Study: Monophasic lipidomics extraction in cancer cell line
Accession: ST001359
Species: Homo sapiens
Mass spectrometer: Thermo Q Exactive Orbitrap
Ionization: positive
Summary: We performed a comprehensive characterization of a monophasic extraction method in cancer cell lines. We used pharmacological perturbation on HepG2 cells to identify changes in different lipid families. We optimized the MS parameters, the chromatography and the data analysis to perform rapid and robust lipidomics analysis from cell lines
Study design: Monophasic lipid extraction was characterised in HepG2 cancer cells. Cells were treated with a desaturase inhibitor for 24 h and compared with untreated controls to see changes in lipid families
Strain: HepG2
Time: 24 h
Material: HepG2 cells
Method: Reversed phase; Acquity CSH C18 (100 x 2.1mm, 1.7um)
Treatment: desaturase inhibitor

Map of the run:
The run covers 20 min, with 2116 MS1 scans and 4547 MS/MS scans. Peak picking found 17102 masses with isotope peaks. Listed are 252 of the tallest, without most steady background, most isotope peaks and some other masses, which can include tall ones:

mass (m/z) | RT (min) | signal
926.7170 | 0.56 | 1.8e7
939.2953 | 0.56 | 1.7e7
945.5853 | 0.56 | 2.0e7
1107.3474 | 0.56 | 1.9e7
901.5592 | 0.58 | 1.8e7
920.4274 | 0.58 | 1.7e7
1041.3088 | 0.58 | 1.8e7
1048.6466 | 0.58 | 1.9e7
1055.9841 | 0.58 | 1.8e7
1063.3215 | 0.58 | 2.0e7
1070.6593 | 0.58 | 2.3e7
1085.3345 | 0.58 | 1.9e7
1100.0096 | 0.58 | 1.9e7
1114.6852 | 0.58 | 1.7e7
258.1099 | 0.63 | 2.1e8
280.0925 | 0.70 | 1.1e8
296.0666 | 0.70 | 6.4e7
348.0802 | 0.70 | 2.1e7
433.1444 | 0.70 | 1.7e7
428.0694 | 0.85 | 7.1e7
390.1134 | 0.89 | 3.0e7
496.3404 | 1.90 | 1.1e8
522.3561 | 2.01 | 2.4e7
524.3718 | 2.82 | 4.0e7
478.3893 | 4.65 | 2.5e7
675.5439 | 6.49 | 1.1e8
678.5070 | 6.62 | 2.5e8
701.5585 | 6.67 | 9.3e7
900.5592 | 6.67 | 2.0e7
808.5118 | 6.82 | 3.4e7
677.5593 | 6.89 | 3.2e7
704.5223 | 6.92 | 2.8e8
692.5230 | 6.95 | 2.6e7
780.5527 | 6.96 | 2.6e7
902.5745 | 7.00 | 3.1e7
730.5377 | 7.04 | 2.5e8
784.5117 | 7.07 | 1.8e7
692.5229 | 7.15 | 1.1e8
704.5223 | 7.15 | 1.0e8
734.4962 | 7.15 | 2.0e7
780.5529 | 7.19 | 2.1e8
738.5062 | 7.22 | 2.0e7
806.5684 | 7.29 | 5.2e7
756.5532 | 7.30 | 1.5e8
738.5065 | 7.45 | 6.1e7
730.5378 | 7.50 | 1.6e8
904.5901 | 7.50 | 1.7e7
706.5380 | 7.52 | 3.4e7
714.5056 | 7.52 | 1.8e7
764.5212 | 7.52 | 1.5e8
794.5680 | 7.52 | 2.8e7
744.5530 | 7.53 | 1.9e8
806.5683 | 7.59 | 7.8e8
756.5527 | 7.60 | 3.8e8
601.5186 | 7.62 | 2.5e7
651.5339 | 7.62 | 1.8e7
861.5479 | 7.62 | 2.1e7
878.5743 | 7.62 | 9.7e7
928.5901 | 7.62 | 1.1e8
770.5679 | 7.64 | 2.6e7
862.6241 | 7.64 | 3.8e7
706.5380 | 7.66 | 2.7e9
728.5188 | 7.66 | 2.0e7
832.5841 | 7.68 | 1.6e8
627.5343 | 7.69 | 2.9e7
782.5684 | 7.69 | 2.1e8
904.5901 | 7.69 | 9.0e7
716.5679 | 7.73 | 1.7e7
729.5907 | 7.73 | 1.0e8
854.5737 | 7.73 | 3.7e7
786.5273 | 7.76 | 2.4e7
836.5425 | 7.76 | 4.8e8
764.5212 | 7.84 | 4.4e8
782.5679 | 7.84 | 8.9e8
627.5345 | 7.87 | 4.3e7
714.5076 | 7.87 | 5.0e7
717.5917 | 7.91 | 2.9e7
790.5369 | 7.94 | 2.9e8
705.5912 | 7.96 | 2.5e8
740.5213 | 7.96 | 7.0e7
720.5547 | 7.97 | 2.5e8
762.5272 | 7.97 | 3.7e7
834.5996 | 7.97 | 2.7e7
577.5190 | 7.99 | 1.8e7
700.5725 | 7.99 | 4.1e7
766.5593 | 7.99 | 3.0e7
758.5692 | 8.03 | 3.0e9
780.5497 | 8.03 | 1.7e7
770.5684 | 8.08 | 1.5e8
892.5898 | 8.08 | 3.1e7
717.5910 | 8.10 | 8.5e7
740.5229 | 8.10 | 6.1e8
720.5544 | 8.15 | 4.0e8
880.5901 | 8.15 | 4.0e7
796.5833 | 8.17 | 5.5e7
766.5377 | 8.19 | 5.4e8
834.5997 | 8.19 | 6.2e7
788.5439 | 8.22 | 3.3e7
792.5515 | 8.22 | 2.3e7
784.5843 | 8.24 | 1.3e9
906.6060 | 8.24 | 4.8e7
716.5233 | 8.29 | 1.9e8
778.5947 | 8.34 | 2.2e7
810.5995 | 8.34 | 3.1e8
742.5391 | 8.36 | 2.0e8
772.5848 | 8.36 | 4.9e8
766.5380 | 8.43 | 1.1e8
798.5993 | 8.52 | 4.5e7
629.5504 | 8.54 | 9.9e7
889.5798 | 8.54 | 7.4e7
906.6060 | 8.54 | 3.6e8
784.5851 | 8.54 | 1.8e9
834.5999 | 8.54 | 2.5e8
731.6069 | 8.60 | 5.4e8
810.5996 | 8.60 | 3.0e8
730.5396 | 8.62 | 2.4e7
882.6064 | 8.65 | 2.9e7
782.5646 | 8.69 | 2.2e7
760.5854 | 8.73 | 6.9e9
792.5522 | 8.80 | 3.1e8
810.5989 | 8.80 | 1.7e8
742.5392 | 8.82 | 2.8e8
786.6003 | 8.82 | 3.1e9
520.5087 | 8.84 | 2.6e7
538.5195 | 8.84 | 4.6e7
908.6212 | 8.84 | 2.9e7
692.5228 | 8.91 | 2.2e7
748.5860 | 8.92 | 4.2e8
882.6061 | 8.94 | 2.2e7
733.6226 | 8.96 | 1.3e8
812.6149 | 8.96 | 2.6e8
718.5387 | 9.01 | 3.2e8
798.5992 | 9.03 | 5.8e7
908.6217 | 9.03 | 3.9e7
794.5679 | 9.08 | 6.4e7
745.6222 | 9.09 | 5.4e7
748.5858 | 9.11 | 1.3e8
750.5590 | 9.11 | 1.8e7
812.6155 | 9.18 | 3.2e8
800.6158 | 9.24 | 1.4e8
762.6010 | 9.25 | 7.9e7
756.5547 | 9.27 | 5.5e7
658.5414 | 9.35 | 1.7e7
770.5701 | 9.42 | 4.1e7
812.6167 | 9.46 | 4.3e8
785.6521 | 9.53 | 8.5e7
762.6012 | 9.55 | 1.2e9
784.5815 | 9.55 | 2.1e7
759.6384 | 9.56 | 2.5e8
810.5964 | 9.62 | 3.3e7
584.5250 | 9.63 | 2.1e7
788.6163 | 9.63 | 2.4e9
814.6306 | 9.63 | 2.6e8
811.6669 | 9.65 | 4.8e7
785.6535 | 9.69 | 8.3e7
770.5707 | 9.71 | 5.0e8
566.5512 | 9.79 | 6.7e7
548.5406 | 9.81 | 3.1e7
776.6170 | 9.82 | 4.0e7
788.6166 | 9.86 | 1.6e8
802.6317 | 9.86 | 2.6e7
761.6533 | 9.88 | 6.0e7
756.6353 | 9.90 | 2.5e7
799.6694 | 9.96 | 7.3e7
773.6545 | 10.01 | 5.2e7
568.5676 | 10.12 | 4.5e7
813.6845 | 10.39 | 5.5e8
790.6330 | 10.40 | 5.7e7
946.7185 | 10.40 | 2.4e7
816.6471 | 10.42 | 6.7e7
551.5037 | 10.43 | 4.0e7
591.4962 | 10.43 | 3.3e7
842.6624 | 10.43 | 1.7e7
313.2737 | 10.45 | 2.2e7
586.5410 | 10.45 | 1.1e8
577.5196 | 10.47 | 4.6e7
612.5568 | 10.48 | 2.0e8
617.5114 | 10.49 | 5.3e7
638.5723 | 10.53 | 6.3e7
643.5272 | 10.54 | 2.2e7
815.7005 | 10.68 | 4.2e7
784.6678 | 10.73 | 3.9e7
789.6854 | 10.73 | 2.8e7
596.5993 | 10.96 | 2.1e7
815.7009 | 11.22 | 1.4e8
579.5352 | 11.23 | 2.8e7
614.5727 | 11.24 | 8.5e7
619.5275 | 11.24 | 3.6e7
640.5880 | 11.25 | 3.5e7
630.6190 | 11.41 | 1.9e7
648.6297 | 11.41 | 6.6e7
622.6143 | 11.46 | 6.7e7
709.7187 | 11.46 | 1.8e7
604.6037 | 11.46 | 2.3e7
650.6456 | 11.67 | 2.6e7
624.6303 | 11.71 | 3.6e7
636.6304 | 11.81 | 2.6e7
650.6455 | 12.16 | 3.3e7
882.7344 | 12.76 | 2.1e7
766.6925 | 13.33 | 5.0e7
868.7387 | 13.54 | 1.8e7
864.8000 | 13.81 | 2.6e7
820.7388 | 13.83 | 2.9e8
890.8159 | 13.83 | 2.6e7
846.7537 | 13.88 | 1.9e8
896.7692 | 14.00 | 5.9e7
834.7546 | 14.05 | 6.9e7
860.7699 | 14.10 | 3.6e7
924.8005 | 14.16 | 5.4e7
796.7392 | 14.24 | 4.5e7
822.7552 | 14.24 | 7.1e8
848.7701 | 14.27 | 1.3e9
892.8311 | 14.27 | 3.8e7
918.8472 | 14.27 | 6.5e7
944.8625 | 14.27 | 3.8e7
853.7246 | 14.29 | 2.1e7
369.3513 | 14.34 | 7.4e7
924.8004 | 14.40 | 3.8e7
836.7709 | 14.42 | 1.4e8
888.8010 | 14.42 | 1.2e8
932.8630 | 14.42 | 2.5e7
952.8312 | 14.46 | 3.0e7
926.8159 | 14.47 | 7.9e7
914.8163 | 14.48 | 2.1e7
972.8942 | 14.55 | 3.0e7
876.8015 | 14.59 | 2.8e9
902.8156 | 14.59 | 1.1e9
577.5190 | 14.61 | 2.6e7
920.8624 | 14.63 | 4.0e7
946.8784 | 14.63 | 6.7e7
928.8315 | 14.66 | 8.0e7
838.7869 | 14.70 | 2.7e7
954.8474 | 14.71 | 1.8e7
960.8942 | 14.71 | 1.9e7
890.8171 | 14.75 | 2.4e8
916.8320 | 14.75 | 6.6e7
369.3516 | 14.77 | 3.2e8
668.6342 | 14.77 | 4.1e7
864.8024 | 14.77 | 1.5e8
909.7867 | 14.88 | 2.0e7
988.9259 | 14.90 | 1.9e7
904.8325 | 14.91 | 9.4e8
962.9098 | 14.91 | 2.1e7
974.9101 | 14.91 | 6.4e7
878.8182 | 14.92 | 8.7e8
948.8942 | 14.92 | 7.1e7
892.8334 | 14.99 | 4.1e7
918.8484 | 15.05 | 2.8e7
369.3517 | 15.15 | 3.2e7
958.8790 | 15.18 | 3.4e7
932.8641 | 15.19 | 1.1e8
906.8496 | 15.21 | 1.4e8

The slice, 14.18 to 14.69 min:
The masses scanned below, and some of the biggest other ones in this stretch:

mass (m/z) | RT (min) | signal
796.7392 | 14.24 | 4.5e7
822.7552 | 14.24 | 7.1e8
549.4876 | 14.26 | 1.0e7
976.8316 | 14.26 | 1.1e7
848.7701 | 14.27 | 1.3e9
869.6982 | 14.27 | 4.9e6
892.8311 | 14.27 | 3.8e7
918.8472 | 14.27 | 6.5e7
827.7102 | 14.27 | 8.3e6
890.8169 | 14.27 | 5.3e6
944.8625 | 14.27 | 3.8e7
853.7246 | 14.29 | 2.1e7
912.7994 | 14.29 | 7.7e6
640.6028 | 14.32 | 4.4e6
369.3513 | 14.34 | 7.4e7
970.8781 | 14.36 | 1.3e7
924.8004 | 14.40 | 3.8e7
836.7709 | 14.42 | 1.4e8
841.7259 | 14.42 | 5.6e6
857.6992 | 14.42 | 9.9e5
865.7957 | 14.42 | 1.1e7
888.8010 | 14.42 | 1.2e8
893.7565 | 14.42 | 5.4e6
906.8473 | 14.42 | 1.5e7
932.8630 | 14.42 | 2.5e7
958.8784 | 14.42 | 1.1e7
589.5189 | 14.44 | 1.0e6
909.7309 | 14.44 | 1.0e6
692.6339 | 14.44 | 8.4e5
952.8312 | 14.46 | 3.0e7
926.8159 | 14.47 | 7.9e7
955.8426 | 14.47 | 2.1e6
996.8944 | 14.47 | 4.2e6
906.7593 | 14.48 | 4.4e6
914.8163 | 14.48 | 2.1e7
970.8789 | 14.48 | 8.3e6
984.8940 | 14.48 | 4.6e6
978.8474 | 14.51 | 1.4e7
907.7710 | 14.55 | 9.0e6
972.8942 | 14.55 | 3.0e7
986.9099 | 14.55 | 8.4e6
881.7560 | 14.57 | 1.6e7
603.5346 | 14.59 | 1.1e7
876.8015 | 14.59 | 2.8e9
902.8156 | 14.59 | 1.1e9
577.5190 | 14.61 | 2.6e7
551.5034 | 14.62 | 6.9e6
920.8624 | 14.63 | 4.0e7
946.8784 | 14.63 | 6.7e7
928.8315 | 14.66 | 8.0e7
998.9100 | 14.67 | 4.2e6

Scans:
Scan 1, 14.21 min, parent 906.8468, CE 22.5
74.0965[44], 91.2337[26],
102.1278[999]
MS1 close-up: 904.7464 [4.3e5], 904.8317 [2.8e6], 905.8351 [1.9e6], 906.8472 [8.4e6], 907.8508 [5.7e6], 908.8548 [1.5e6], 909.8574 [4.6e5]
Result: Best ion formula, uncertain: C57H112NO6+. This scan alone may not settle the call.

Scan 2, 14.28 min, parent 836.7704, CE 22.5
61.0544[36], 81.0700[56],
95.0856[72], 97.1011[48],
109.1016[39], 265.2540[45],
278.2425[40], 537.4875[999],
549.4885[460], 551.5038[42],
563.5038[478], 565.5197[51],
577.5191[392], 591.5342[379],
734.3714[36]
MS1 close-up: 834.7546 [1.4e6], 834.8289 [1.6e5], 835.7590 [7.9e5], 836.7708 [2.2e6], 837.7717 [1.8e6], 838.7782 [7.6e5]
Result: Lipid: TG 49:1 (C52H98O6, [M+NH4]+).
Fragment ions: 591.5342 C38H71O4+; 577.5191 C37H69O4+; 565.5197 C36H69O4+; 563.5038 C36H67O4+; 551.5038 C35H67O4+; 549.4885 C35H65O4+; 537.4875 C34H65O4+; 265.2540 C18H33O+; 97.1011 C7H13+; 95.0856 C7H11+; 81.0700 C6H9+

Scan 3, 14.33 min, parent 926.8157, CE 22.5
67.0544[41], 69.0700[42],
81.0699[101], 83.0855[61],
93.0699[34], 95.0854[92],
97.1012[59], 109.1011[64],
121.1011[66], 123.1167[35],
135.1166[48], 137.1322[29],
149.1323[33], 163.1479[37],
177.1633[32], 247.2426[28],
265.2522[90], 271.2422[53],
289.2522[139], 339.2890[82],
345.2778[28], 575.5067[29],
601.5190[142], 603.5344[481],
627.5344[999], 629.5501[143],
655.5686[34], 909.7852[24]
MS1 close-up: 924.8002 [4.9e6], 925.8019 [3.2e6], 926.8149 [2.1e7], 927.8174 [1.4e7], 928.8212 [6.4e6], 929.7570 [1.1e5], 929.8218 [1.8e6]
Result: Lipid: TG 56:5 (C59H104O6, [M+NH4]+).
Fragment ions: 629.5501 C41H73O4+; 627.5344 C41H71O4+; 603.5344 C39H71O4+; 601.5190 C39H69O4+; 339.2890 C21H39O3+; 289.2522 C20H33O+; 271.2422 C20H31+; 265.2522 C18H33O+; 135.1166 C10H15+; 121.1011 C9H13+; 109.1011 C8H13+; 97.1012 C7H13+; 95.0854 C7H11+; 83.0855 C6H11+; 81.0699 C6H9+; 69.0700 C5H9+; 67.0544 C5H7+

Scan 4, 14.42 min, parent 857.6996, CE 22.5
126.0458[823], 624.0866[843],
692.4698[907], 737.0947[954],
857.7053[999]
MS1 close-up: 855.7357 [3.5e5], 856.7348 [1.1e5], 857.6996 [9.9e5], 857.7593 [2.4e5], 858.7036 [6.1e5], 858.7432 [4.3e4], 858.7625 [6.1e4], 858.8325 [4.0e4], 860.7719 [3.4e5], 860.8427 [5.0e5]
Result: Appears at about the same time as scan 2, and together they fit one molecule, C52H98O6, as [M+NH4]+ there and [M+K]+ here. That would make the ion C52H98KO6+.

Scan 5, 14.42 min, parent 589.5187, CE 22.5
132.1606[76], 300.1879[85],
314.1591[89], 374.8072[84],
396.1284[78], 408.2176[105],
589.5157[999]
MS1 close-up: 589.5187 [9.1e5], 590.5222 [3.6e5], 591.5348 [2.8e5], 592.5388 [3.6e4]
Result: Best ion formula, uncertain: C38H69O4+. This scan alone may not settle the call.

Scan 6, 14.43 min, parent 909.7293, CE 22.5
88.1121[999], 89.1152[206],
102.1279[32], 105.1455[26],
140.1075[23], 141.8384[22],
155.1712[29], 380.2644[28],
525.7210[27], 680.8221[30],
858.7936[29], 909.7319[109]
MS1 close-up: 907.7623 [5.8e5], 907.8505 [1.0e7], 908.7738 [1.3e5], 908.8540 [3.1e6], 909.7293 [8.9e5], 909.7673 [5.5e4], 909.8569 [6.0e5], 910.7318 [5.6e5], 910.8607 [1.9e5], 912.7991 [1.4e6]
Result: Composition C56H102KO6+; not identified further. Another ion of the same compound would help confirm this. Some main peaks are unassigned, so the spectrum may be mixed.

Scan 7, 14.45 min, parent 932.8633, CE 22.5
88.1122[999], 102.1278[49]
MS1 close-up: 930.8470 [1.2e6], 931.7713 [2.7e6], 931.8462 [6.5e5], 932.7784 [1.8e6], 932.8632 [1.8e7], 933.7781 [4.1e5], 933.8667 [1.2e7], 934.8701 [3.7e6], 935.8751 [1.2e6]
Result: Best ion formula, uncertain: C59H114NO6+.

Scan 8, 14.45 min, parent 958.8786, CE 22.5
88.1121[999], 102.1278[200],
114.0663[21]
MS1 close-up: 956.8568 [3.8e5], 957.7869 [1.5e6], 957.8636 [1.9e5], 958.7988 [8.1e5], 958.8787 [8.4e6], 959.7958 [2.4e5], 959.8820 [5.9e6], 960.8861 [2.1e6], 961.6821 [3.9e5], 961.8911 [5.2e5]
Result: Best ion formula, uncertain: C61H116NO6+. This scan alone may not settle the call.

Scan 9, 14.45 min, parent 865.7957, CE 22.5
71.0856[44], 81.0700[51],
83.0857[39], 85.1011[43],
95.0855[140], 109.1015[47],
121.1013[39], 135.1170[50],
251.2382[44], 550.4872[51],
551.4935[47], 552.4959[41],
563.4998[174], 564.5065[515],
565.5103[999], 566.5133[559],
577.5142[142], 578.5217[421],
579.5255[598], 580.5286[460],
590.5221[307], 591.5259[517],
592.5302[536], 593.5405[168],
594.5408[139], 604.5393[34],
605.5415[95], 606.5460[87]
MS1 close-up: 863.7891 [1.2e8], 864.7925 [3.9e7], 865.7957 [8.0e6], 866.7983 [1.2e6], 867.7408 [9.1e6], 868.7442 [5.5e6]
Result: Composition C53H105N2O6+; not identified further. Another ion of the same compound would help confirm this.

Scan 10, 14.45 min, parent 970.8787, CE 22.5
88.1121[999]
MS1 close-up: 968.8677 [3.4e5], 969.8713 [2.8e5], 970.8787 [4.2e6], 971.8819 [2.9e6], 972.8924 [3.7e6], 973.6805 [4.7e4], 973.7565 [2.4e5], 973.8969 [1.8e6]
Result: Best ion formula, uncertain: C62H116NO6+. This scan alone may not settle the call.

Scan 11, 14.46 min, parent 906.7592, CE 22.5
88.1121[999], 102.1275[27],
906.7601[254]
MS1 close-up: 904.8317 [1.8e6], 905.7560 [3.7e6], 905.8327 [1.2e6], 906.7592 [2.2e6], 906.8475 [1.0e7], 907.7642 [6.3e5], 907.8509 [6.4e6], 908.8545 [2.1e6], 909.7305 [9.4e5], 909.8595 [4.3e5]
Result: Composition C57H102NaO6+; not identified further. What was isolated is the M+1 isotope of that ion. The spectrum may be mixed.

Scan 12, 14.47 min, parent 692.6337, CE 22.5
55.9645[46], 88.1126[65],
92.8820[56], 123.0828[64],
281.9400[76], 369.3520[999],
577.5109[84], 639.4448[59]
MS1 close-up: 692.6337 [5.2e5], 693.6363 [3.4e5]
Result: cholesteryl ester; CE 20:3; C47H78O2; [M+NH4]+.
Fragment ions: 369.3520 C27H45+; 88.1126 C5H14N+

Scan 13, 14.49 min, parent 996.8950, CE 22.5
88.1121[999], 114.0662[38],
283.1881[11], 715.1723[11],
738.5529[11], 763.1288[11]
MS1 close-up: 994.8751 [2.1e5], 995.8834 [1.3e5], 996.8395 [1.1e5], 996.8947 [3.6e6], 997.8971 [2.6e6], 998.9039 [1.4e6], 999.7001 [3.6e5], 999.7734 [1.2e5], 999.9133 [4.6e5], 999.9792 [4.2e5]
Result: Best ion formula, uncertain: C64H118NO6+. This scan alone may not settle the call.

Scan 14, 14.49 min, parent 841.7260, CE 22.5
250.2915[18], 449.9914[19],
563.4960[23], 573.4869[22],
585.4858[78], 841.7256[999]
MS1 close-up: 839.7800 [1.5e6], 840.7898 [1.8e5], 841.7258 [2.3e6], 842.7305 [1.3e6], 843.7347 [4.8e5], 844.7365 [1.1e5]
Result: This mass peaks at the same time as that of scan 2, and together they fit one molecule, C52H98O6, as [M+NH4]+ there and [M+Na]+ here. So this ion is probably C52H98NaO6+.
Fragment ions: 841.7256 C52H98NaO6+ (precursor); 585.4858 C36H66NaO4+

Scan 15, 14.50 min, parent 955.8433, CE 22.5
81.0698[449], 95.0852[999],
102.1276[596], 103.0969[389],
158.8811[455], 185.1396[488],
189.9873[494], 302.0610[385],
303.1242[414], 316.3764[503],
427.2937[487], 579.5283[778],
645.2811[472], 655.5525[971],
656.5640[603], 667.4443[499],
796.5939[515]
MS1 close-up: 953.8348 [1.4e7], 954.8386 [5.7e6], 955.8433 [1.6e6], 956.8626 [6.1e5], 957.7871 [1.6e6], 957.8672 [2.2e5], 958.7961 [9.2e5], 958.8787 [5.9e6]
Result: Best ion formula, uncertain: C60H111N2O6+. Another ion of the same compound would help confirm this.

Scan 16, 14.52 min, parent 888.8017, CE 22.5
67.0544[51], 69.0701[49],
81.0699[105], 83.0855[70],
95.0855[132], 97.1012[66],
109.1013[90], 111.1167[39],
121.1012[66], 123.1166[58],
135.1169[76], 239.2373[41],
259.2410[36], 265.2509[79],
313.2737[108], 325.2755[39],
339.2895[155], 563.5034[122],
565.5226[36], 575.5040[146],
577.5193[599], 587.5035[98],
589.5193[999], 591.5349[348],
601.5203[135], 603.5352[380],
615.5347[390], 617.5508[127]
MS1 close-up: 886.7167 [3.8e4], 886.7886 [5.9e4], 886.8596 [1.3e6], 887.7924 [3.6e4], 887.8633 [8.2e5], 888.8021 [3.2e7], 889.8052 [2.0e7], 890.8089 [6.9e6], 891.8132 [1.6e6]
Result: Appears at about the same time as scan 6, and the two masses fit one molecule, C56H102O6, as [M+K]+ there and [M+NH4]+ here. Lipid: TG 53:3 (C56H102O6, [M+NH4]+). Only the total of carbons and double bonds is known.
Fragment ions: 617.5508 C40H73O4+; 615.5347 C40H71O4+; 603.5352 C39H71O4+; 601.5203 C39H69O4+; 591.5349 C38H71O4+; 589.5193 C38H69O4+; 587.5035 C38H67O4+; 577.5193 C37H69O4+; 575.5040 C37H67O4+; 563.5034 C36H67O4+; 339.2895 C21H39O3+; 313.2737 C19H37O3+; 265.2509 C18H33O+; 239.2373 C16H31O+; 135.1169 C10H15+; 123.1166 C9H15+; 121.1012 C9H13+; 109.1013 C8H13+; 97.1012 C7H13+; 95.0855 C7H11+; 83.0855 C6H11+; 81.0699 C6H9+; 69.0701 C5H9+; 67.0544 C5H7+

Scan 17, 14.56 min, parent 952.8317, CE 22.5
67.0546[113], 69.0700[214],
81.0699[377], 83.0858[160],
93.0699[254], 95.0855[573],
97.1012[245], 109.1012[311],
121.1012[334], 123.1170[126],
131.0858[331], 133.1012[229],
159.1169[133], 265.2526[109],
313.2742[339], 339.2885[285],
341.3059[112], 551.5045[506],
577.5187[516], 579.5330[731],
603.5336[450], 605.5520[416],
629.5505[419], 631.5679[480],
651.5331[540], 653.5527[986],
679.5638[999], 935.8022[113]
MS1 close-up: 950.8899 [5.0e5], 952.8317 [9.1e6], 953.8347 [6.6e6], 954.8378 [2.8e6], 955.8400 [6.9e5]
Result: triacylglycerol; TG 58:6; C61H106O6; [M+NH4]+. Only the total of carbons and double bonds is known.
Fragment ions: 935.8022 C61H107O6+ loss of NH3; 679.5638 C45H75O4+; 653.5527 C43H73O4+; 651.5331 C43H71O4+; 631.5679 C41H75O4+; 629.5505 C41H73O4+; 605.5520 C39H73O4+; 603.5336 C39H71O4+; 579.5330 C37H71O4+; 577.5187 C37H69O4+; 551.5045 C35H67O4+; 341.3059 C21H41O3+; 339.2885 C21H39O3+; 313.2742 C19H37O3+; 265.2526 C18H33O+; 159.1169 C12H15+; 133.1012 C10H13+; 131.0858 C10H11+; 123.1170 C9H15+; 121.1012 C9H13+; 109.1012 C8H13+; 97.1012 C7H13+; 95.0855 C7H11+; 93.0699 C7H9+; 83.0858 C6H11+; 81.0699 C6H9+; 69.0700 C5H9+; 67.0546 C5H7+

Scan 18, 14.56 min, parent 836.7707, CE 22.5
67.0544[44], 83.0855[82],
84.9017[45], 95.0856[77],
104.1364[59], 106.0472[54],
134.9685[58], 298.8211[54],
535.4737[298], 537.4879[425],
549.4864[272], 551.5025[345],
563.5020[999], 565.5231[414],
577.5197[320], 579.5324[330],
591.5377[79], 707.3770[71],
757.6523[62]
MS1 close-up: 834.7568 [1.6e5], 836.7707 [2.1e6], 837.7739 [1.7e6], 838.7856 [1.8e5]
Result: Level 3: TG 49:1 | C52H98O6 | [M+NH4]+.
Fragment ions: 591.5377 C38H71O4+; 579.5324 C37H71O4+; 577.5197 C37H69O4+; 563.5020 C36H67O4+; 551.5025 C35H67O4+; 549.4864 C35H65O4+; 537.4879 C34H65O4+; 535.4737 C34H63O4+; 95.0856 C7H11+; 83.0855 C6H11+; 67.0544 C5H7+

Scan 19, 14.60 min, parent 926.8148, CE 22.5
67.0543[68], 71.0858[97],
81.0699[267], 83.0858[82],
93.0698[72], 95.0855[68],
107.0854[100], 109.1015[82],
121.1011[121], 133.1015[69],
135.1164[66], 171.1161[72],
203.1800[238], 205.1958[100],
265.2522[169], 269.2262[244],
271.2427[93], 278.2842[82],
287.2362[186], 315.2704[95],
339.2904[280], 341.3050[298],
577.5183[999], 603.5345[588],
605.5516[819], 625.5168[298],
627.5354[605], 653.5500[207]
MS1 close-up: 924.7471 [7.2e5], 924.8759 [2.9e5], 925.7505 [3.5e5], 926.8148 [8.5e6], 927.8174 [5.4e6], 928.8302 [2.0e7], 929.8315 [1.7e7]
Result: triacylglycerol; TG 56:5; C59H104O6; [M+NH4]+.
Fragment ions: 653.5500 C43H73O4+; 627.5354 C41H71O4+; 625.5168 C41H69O4+; 605.5516 C39H73O4+; 603.5345 C39H71O4+; 577.5183 C37H69O4+; 341.3050 C21H41O3+; 339.2904 C21H39O3+; 287.2362 C20H31O+; 278.2842 C19H36N+; 271.2427 C20H31+; 269.2262 C20H29+; 265.2522 C18H33O+; 205.1958 C15H25+; 203.1800 C15H23+; 171.1161 C13H15+; 135.1164 C10H15+; 133.1015 C10H13+; 121.1011 C9H13+; 109.1015 C8H13+; 107.0854 C8H11+; 95.0855 C7H11+; 93.0698 C7H9+; 83.0858 C6H11+; 81.0699 C6H9+; 71.0858 C5H11+; 67.0543 C5H7+

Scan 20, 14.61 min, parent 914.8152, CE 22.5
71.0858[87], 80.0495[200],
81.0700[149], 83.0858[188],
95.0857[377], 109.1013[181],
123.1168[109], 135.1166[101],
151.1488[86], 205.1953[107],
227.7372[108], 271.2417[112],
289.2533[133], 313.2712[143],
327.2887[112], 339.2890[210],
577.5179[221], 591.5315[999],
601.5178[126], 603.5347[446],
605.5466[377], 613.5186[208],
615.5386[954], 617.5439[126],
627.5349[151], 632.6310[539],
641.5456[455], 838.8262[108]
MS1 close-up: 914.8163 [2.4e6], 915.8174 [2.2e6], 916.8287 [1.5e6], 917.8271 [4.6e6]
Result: Composition C58H108NO6+; not identified further. Class: Glycerolipids.
Fragment ions: 632.6310 C42H82NO2+; 627.5349 C41H71O4+; 613.5186 C40H69O4+; 605.5466 C39H73O4+; 603.5347 C39H71O4+; 601.5178 C39H69O4+; 591.5315 C38H71O4+; 577.5179 C37H69O4+; 339.2890 C21H39O3+; 327.2887 C20H39O3+; 289.2533 C20H33O+; 271.2417 C20H31+; 205.1953 C15H25+; 151.1488 C11H19+; 135.1166 C10H15+; 123.1168 C9H15+; 109.1013 C8H13+; 95.0857 C7H11+; 83.0858 C6H11+; 81.0700 C6H9+; 71.0858 C5H11+

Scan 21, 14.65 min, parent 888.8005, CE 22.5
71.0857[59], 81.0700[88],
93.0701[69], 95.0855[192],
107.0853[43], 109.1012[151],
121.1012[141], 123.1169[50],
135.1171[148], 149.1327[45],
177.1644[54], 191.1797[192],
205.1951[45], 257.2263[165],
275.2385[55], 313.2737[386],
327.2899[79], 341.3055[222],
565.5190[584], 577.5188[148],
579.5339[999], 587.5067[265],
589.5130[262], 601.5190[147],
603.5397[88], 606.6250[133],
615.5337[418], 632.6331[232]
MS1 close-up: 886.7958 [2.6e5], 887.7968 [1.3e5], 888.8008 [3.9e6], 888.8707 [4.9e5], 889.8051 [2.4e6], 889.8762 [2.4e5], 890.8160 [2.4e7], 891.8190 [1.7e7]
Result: This mass peaks at the same time as that of scan 6, and the two masses fit one molecule, C56H102O6, as [M+K]+ there and [M+NH4]+ here. That would make the ion C56H106NO6+.
Fragment ions: 632.6331 C42H82NO2+; 615.5337 C40H71O4+; 601.5190 C39H69O4+; 587.5067 C38H67O4+; 579.5339 C37H71O4+; 577.5188 C37H69O4+; 565.5190 C36H69O4+; 341.3055 C21H41O3+; 327.2899 C20H39O3+; 313.2737 C19H37O3+; 275.2385 C19H31O+; 257.2263 C19H29+; 205.1951 C15H25+; 191.1797 C14H23+; 177.1644 C13H21+; 149.1327 C11H17+; 135.1171 C10H15+; 123.1169 C9H15+; 121.1012 C9H13+; 109.1012 C8H13+; 107.0853 C8H11+; 95.0855 C7H11+; 93.0701 C7H9+; 81.0700 C6H9+; 71.0857 C5H11+

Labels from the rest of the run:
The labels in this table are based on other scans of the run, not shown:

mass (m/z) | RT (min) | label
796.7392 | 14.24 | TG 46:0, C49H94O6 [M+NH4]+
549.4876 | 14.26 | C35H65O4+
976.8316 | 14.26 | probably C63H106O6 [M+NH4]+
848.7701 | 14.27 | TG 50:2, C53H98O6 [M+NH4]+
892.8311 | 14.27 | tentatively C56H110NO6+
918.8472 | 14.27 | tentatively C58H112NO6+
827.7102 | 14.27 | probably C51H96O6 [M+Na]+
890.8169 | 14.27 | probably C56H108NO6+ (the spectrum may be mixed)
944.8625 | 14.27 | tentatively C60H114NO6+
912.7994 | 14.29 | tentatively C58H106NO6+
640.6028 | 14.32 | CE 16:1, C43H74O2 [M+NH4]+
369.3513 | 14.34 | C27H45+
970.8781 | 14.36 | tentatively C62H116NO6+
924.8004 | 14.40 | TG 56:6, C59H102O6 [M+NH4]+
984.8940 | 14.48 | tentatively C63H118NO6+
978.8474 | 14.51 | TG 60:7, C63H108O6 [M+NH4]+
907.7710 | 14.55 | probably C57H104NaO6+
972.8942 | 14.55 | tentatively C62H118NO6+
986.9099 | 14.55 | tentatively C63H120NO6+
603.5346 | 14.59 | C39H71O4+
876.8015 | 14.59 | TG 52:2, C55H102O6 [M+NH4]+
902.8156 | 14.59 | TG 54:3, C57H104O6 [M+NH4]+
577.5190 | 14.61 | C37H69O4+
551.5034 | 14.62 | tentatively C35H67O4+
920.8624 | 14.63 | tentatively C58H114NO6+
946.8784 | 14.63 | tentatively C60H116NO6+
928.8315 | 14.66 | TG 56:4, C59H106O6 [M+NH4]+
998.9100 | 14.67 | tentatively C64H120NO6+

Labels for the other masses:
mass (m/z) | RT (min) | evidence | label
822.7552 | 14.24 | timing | probably [M+NH4]+ of the molecule that gives 827.7102 (C51H96O6)
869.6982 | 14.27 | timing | probably [M+K]+ of the molecule that gives 848.7701 (TG 50:2)
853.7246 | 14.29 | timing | probably [M+Na]+ of the molecule that gives 848.7701 (TG 50:2)
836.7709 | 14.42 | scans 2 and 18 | TG 49:1, C52H98O6 [M+NH4]+
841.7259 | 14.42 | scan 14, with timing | probably [M+Na]+ of the molecule that gives 836.7709 (TG 49:1)
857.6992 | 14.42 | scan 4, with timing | probably [M+K]+ of the molecule that gives 836.7709 (TG 49:1)
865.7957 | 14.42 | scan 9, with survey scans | probably an isotope peak of 862.7863, and not the ion that its scan alone suggests
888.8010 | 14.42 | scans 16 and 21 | TG 53:3, C56H102O6 [M+NH4]+
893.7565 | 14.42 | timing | probably [M+Na]+ of the molecule that gives 888.8010 (TG 53:3)
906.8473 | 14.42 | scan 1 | tentatively C57H112NO6+
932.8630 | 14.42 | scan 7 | tentatively C59H114NO6+
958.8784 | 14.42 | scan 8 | tentatively C61H116NO6+
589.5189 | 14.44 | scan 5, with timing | C38H69O4+, probably an in-source fragment of the molecule that gives 888.8010 (TG 53:3)
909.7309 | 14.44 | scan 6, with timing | probably [M+K]+ of the molecule that gives 888.8010 (TG 53:3)
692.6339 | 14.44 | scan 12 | CE 20:3, C47H78O2 [M+NH4]+
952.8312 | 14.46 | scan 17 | TG 58:6, C61H106O6 [M+NH4]+
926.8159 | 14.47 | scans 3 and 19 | TG 56:5, C59H104O6 [M+NH4]+
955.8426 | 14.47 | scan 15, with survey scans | probably an isotope peak of 952.8312, and not the ion that its scan alone suggests
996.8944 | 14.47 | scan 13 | tentatively C64H118NO6+
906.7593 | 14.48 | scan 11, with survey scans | probably an isotope peak of 905.7560
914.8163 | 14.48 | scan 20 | C58H108NO6+
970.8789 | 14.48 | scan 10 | tentatively C62H116NO6+
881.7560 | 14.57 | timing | probably [M+Na]+ of the molecule that gives 876.8015 (TG 52:2)

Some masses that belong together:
- At 14.27 min, 3 masses probably come from one molecule, TG 50:2 (C53H98O6): 848.7701 [M+NH4]+, 853.7246 [M+Na]+ and 869.6982 [M+K]+.
- At 14.27 min, 2 masses probably come from one molecule, C51H96O6: 827.7102 [M+Na]+ and 822.7552 [M+NH4]+.
- At 14.42 min, 3 masses probably come from one molecule, TG 49:1 (C52H98O6): 836.7709 [M+NH4]+, 841.7259 [M+Na]+ and 857.6992 [M+K]+.
- At 14.42 min, 4 masses probably come from one molecule, TG 53:3 (C56H102O6): 888.8010 [M+NH4]+, 893.7565 [M+Na]+, 909.7309 [M+K]+ and 589.5189 fragment.
- At 14.59 min, 2 masses probably come from one molecule, TG 52:2 (C55H102O6): 876.8015 [M+NH4]+ and 881.7560 [M+Na]+.